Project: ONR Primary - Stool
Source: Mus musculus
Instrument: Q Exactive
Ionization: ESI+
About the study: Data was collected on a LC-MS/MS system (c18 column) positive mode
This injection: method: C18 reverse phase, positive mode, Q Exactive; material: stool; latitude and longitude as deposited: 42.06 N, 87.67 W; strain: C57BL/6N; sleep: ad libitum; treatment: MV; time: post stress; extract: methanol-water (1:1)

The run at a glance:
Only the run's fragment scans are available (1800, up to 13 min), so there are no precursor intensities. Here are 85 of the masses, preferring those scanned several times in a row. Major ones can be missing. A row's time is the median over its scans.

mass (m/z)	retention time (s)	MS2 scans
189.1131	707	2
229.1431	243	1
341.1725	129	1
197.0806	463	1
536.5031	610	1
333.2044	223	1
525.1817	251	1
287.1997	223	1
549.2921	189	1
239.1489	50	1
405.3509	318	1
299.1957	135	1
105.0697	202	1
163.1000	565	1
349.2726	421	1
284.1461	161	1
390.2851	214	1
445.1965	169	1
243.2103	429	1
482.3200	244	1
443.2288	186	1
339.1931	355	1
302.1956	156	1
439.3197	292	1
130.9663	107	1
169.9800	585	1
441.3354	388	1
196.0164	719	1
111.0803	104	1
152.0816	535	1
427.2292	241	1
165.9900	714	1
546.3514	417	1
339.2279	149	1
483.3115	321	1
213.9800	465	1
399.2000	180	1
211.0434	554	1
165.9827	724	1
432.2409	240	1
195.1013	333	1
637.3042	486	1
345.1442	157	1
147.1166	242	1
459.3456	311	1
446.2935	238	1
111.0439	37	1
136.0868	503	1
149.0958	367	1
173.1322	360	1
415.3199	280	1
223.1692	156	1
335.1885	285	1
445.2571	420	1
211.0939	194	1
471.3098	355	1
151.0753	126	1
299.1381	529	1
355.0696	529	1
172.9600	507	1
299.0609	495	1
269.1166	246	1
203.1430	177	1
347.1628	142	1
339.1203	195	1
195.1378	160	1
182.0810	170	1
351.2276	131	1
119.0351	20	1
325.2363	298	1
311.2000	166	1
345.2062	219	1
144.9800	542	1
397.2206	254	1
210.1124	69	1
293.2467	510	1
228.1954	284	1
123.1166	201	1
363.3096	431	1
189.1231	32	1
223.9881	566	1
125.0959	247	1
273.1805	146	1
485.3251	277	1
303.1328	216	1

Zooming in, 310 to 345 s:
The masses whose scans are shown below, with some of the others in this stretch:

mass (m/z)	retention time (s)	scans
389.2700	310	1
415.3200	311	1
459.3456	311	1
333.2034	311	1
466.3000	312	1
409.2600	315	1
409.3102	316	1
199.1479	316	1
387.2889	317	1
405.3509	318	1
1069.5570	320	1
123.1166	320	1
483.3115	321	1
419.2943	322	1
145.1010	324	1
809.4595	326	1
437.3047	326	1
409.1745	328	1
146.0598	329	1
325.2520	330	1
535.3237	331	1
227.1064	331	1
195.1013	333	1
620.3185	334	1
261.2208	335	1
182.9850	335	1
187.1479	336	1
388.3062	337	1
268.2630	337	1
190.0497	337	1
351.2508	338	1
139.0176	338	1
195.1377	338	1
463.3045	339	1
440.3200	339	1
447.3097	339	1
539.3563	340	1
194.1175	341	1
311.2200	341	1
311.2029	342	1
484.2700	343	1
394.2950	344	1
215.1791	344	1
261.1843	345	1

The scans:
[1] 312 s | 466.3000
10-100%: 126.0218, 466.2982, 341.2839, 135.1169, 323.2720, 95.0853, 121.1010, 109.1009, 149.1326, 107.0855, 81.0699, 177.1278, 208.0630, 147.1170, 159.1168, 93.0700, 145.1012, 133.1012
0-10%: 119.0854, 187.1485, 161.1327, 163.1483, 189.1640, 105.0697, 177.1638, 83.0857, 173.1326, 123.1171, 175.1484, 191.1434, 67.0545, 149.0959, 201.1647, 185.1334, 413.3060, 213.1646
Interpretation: Putatively Taurolithocholic acid (C26H45NO5S, [M+H-H2O]+): C1(O)CCC2(C)C(CCC3C2CCC2(C)C(C(C)CCC(=O)NCCS(=O)(=O)O)CCC32)C1 The spectrum does not separate it from (((7b)-7-hydroxy-24-oxocholan-24-yl)amino)ethanesulfonic acid (CC(CCC(=O)NCCS(=O)(=O)O)C1CCC2C3C(O)CC4CCCCC4(C)C3CCC12C).
Fragment ions:
67.0545: C5H7+
81.0699: C6H9+
83.0857: C6H11+
93.0700: C7H9+
95.0853: C7H11+
107.0855: C8H11+
109.1009: C8H13+
119.0854: C9H11+
121.1010: C9H13+
123.1171: C9H15+
126.0218: C2H8NO3S+
133.1012: C10H13+
135.1169: C10H15+
145.1012: C11H13+
147.1170: C11H15+
149.1326: C11H17+
159.1168: C12H15+
161.1327: C12H17+
163.1483: C12H19+
173.1326: C13H17+
175.1484: C13H19+
177.1278: C12H17O+
177.1638: C13H21+
187.1485: C14H19+
189.1640: C14H21+
191.1434: C13H19O+
208.0630: C7H14NO4S+
323.2720: C24H35+
341.2839: C24H37O+
466.2982: precursor

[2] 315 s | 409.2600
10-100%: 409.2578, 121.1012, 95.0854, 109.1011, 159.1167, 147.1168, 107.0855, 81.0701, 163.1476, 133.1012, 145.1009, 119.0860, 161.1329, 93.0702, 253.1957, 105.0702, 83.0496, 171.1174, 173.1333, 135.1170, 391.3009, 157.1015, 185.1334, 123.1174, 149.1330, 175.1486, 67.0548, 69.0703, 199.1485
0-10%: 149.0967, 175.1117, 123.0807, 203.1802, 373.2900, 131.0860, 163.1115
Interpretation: Small ions: 163.1476 C12H19+, 163.1115 C11H15O+, 161.1329 C12H17+, 159.1167 C12H15+, 157.1015 C12H13+, 149.1330 C11H17+, 147.1168 C11H15+, 145.1009 C11H13+, 135.1170 C10H15+, 133.1012 C10H13+, 131.0860 C10H11+, 123.1174 C9H15+, 123.0807 C8H11O+, 121.1012 C9H13+, 119.0860 C9H11+, 109.1011 C8H13+, 107.0855 C8H11+, 105.0702 C8H9+, 95.0854 C7H11+, 93.0702 C7H9+, 83.0496 C5H7O+, 81.0701 C6H9+, 69.0703 C5H9+, 67.0548 C5H7+. No formula scored well. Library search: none.

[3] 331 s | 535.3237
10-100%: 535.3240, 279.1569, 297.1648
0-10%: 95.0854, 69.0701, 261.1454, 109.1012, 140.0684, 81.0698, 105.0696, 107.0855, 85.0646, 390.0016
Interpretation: Ion formula probably C28H48NaO8+. This scan alone may not settle the call.
Fragment ions:
69.0701: C5H9+
81.0698: C6H9+
85.0646: C5H9O+
95.0854: C7H11+
105.0696: C8H9+
107.0855: C8H11+
109.1012: C8H13+
261.1454: C14H22NaO3+
279.1569: C14H24NaO4+
535.3240: precursor

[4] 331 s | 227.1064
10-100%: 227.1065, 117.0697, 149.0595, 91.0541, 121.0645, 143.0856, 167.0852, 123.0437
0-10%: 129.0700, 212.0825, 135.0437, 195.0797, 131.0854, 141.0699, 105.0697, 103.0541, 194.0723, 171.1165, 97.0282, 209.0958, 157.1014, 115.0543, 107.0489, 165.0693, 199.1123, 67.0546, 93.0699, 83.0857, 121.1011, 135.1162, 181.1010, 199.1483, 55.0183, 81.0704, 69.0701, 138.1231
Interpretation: [M+H]+ of C15H14O2; best candidate, uncertain: Pinosylvin methyl ether, COc1cc(O)cc(C=Cc2ccccc2)c1.
Structure candidates for C15H14O2 [M+H]+, most likely first:
64% Pinosylvin methyl ether, COc1cc(O)cc(C=Cc2ccccc2)c1
4% C=C1C(OC)=CC(=O)C1C=Cc1ccccc1
3% 5-methoxy-2-[(E)-2-phenylethenyl]phenol, COc1ccc(C=Cc2ccccc2)c(O)c1
29% none of these
Fragment ions:
67.0546: C5H7+
91.0541: C7H7+
93.0699: C7H9+
97.0282: C5H5O2+
103.0541: C8H7+
105.0697: C8H9+
107.0489: C7H7O+
115.0543: C9H7+
117.0697: C9H9+
121.0645: C8H9O+
123.0437: C7H7O2+
129.0700: C10H9+ loss of C5H6O2
131.0854: C10H11+ loss of C5H4O2
135.0437: C8H7O2+ loss of C7H8
141.0699: C11H9+ loss of C4H6O2
143.0856: C11H11+ loss of C4H4O2
149.0595: C9H9O2+ loss of C6H6
157.1014: C12H13+ loss of C3H2O2
165.0693: C13H9+ loss of C2H6O2
167.0852: C13H11+ loss of C2H4O2
171.1165: C13H15+ loss of C2O2
194.0723: C14H10O+•
195.0797: C14H11O+ loss of CH4O
199.1123: C14H15O+ loss of CO
209.0958: C15H13O+ loss of H2O
212.0825: C14H12O2+•
227.1065: precursor

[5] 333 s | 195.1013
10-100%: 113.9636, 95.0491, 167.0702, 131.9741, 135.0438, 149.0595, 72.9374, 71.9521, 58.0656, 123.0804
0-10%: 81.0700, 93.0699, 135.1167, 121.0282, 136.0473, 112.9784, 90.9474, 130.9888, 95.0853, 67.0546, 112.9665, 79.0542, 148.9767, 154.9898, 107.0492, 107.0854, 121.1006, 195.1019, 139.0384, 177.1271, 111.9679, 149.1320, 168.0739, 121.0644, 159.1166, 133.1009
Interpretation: Ion C11H15O3+, likely [M+H]+ of C11H14O3; structure open.
Structure candidates for C11H14O3 [M+H]+, most likely first:
44% Ethyl 4-ethoxybenzoate, CCOC(=O)c1ccc(OCC)cc1
56% none of these
Fragment ions:
67.0546: C5H7+
79.0542: C6H7+
81.0700: C6H9+
93.0699: C7H9+
95.0491: C6H7O+
95.0853: C7H11+
121.0282: C7H5O2+ loss of C4H10O
123.0804: C8H11O+ loss of C3H4O2
135.0438: C8H7O2+ loss of C3H8O
149.0595: C9H9O2+ loss of C2H6O
167.0702: C9H11O3+ loss of C2H4
195.1019: precursor

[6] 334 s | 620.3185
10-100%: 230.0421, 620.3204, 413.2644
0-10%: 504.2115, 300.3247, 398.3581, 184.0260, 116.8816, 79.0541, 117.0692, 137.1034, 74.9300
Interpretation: Ion formula probably C29H51NO11P+. Another ion of the same compound would help confirm this.
Fragment ions:
230.0421: C5H13NO7P+
413.2644: C19H42O7P+
620.3204: precursor

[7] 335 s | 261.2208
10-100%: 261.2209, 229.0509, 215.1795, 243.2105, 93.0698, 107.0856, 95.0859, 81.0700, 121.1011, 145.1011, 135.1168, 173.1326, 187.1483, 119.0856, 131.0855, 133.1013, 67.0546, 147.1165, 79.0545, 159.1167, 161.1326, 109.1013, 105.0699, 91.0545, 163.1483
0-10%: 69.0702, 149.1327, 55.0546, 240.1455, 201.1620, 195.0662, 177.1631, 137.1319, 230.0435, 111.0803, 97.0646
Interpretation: Ion formula C18H29O+; adduct and structure open.
Fragment ions:
55.0546: C4H7+
67.0546: C5H7+
69.0702: C5H9+
79.0545: C6H7+
81.0700: C6H9+
91.0545: C7H7+
93.0698: C7H9+
95.0859: C7H11+
97.0646: C6H9O+
105.0699: C8H9+
107.0856: C8H11+
109.1013: C8H13+
111.0803: C7H11O+
119.0856: C9H11+
121.1011: C9H13+
131.0855: C10H11+
133.1013: C10H13+
135.1168: C10H15+
137.1319: C10H17+
145.1011: C11H13+
147.1165: C11H15+
149.1327: C11H17+
159.1167: C12H15+
161.1326: C12H17+
163.1483: C12H19+ loss of C6H10O
173.1326: C13H17+ loss of C5H12O
177.1631: C13H21+ loss of C5H8O
187.1483: C14H19+ loss of C4H10O
215.1795: C16H23+ loss of C2H6O
243.2105: C18H27+ loss of H2O
261.2209: precursor

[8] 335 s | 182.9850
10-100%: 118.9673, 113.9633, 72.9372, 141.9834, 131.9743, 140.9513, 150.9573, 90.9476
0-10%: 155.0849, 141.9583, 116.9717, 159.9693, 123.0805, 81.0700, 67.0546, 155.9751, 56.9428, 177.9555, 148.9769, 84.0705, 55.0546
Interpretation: Reads as inorganic or metal-containing ion.

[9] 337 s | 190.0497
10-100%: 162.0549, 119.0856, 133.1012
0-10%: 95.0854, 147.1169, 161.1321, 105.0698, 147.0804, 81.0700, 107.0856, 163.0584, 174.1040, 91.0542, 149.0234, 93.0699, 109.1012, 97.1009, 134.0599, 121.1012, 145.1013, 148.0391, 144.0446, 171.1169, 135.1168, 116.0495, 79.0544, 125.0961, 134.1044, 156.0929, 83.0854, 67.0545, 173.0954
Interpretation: [M+H]+ of C10H7NO3; best candidate, uncertain: Kynurenic acid, O=C(O)c1cc(=O)c2ccccc2[nH]1.
Structure candidates for C10H7NO3 [M+H]+, most likely first:
56% Kynurenic acid, O=C(O)c1cc(=O)c2ccccc2[nH]1
44% none of these
Fragment ions:
162.0549: C9H8NO2+ loss of CO

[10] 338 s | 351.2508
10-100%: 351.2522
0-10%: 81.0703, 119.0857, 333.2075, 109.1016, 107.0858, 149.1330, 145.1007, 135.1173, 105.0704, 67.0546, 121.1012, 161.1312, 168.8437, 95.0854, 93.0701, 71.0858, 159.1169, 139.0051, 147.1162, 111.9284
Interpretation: Ion formula probably C21H35O4+. The call may need more than this one scan.
Structure candidates for C21H34O4 [M+H]+, most likely first:
23% Tetrahydrocorticosterone, CC12CC(O)C3C(CCC4CC(O)CCC43C)C1CCC2C(=O)CO
4% 3alpha,11beta,17alpha-Trihydroxy-5beta-pregnan-20-one, CC(=O)C1(O)CCC2C3CCC4CC(O)CCC4(C)C3C(O)CC21C
3% Tetrahydrodeoxycortisol, CC12CCC(O)CC1CCC1C2CCC2(C)C1CCC2(O)C(=O)CO
70% none of these
Fragment ions:
67.0546: C5H7+
71.0858: C5H11+
81.0703: C6H9+
93.0701: C7H9+
95.0854: C7H11+
105.0704: C8H9+
107.0858: C8H11+
109.1016: C8H13+
119.0857: C9H11+
121.1012: C9H13+
135.1173: C10H15+
145.1007: C11H13+
147.1162: C11H15+
149.1330: C11H17+
159.1169: C12H15+
351.2522: precursor

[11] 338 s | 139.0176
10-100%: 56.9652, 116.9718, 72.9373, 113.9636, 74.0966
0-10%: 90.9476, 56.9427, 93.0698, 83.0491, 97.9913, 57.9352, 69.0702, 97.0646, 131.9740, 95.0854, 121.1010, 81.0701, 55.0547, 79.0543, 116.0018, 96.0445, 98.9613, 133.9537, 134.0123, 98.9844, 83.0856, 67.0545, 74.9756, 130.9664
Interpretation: Reads as inorganic or metal-containing ion.

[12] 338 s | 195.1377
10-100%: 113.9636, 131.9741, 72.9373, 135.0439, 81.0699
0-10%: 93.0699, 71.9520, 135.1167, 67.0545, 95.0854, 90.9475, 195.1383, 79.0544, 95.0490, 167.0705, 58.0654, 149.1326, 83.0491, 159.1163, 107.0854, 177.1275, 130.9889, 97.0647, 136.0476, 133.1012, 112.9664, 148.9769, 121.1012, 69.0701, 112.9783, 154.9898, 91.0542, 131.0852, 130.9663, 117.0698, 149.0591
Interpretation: Ion C12H19O2+, likely [M+H]+ of C12H18O2; structure open. Much of the strong signal is not assigned to this ion.

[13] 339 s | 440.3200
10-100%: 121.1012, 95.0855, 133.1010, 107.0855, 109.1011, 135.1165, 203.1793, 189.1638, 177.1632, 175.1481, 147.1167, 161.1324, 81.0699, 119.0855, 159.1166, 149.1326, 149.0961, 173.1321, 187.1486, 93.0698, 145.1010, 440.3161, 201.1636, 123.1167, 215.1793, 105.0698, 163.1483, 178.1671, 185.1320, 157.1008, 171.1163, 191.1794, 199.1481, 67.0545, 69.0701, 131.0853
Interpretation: Small ions: 173.1321 C13H17+, 171.1163 C13H15+, 163.1483 C12H19+, 161.1324 C12H17+, 159.1166 C12H15+, 157.1008 C12H13+, 149.1326 C11H17+, 149.0961 C10H13O+, 147.1167 C11H15+, 145.1010 C11H13+, 135.1165 C10H15+, 133.1010 C10H13+, 131.0853 C10H11+, 123.1167 C9H15+, 121.1012 C9H13+, 119.0855 C9H11+, 109.1011 C8H13+, 107.0855 C8H11+, 105.0698 C8H9+, 95.0855 C7H11+, 93.0698 C7H9+, 81.0699 C6H9+, 69.0701 C5H9+, 67.0545 C5H7+. Candidate ion formulas, none certain: C21H46NO8+ 0.30; C25H46NO3S+ 0.26. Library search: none.

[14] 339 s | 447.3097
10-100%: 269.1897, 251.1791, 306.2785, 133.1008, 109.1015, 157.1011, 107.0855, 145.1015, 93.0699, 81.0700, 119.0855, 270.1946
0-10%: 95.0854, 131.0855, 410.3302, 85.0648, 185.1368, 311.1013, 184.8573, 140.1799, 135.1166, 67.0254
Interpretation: Ion formula probably C27H43O5+.
Fragment ions:
81.0700: C6H9+
85.0648: C5H9O+
93.0699: C7H9+
95.0854: C7H11+
107.0855: C8H11+
109.1015: C8H13+
119.0855: C9H11+
131.0855: C10H11+
133.1008: C10H13+
135.1166: C10H15+
145.1015: C11H13+
157.1011: C12H13+
269.1897: C19H25O+

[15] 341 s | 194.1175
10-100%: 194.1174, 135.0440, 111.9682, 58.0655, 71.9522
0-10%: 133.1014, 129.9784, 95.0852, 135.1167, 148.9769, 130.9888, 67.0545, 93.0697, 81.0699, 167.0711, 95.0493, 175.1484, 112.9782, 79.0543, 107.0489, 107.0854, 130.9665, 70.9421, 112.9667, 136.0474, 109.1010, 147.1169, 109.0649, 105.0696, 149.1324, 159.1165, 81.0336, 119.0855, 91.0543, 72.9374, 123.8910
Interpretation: Ion C11H16NO2+, likely [M]+ of C11H16NO2; structure open.
Structure candidates for C11H16NO2 [M]+, most likely first:
48% (4-carboxyphenyl)methyl-trimethylazanium, C[N+](C)(C)Cc1ccc(C(=O)O)cc1
3% (3-carboxyphenyl)methyl-trimethylazanium, C[N+](C)(C)Cc1cccc(C(=O)O)c1
49% none of these
Fragment ions:
58.0655: C3H8N+
67.0545: C5H7+
81.0699: C6H9+
93.0697: C7H9+
95.0852: C7H11+ loss of C4H5NO2
133.1014: C10H13+ loss of CH3NO2
135.0440: C8H7O2+ loss of C3H9N
135.1167: C10H15+ loss of CHNO2
194.1174: precursor

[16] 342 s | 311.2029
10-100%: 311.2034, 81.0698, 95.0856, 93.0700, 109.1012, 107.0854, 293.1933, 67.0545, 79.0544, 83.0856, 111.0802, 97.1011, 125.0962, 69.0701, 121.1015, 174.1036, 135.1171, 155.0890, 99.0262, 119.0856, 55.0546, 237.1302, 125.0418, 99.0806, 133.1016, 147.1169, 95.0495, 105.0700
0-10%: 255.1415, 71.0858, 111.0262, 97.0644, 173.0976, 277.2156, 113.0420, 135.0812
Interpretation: Ion formula probably C18H31O2S+.
Fragment ions:
55.0546: C4H7+
67.0545: C5H7+
69.0701: C5H9+
71.0858: C5H11+
79.0544: C6H7+
81.0698: C6H9+
83.0856: C6H11+
93.0700: C7H9+
95.0495: C6H7O+
95.0856: C7H11+
97.0644: C6H9O+
97.1011: C7H13+
99.0262: C5H7S+
99.0806: C6H11O+
105.0700: C8H9+
107.0854: C8H11+
109.1012: C8H13+
111.0262: C6H7S+
111.0802: C7H11O+
113.0420: C6H9S+
119.0856: C9H11+
121.1015: C9H13+
125.0418: C7H9S+
125.0962: C8H13O+
133.1016: C10H13+
135.0812: C9H11O+
135.1171: C10H15+
147.1169: C11H15+
155.0890: C9H15S+
237.1302: C14H21OS+ loss of C4H10O
255.1415: C14H23O2S+ loss of C4H8
277.2156: C18H29O2+ loss of H2S
293.1933: C18H29OS+ loss of H2O
311.2034: precursor

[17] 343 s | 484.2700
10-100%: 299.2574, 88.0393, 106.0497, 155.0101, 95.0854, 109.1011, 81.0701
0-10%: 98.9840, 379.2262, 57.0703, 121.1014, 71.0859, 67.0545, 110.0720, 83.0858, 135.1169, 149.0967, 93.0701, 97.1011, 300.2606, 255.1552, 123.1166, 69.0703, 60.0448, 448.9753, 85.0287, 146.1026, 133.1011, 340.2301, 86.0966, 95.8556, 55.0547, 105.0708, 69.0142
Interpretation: Small ions: 135.1169 C10H15+, 121.1014 C9H13+, 109.1011 C8H13+, 106.0497 C3H8NO3+, 95.0854 C7H11+, 93.0701 C7H9+, 88.0393 C3H6NO2+, 83.0858 C6H11+, 81.0701 C6H9+, 71.0859 C5H11+, 67.0545 C5H7+, 57.0703 C4H9+. No formula scored well. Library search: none.

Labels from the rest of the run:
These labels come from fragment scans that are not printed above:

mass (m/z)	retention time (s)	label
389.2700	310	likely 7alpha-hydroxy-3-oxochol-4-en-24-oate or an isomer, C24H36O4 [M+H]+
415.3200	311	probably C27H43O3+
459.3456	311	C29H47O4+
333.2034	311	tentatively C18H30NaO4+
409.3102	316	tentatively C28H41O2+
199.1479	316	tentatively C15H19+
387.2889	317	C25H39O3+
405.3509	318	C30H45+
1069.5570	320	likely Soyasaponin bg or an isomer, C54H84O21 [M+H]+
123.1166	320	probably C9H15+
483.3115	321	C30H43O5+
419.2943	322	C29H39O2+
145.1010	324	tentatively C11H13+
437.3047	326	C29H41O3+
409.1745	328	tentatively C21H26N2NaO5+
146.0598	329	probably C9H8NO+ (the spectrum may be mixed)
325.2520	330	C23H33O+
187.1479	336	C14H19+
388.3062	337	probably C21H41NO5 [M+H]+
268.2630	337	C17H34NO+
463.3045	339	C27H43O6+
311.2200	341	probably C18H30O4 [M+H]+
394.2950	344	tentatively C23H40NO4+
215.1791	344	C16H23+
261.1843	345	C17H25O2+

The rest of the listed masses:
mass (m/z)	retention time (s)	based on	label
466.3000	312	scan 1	putatively Taurolithocholic acid or an isomer, C26H45NO5S [M+H-H2O]+
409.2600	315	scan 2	not assigned
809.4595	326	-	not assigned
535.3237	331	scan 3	tentatively C28H48NaO8+
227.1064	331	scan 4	tentatively Pinosylvin methyl ether, C15H14O2 [M+H]+
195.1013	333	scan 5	probably C11H14O3 [M+H]+
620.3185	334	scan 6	tentatively C29H51NO11P+
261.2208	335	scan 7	C18H29O+
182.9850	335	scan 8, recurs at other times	probably an inorganic or metal-containing ion (perhaps background, or a peak's tail)
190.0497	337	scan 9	tentatively Kynurenic acid, C10H7NO3 [M+H]+
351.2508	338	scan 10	tentatively C21H35O4+
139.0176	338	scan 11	probably an inorganic or metal-containing ion
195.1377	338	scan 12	probably C12H18O2 [M+H]+ (the spectrum may be mixed)
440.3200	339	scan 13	not assigned
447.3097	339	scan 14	tentatively C27H43O5+
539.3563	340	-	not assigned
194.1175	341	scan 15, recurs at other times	probably C11H16NO2 [M]+ (perhaps background, or a peak's tail)
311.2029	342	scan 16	tentatively C18H31O2S+
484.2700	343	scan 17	not assigned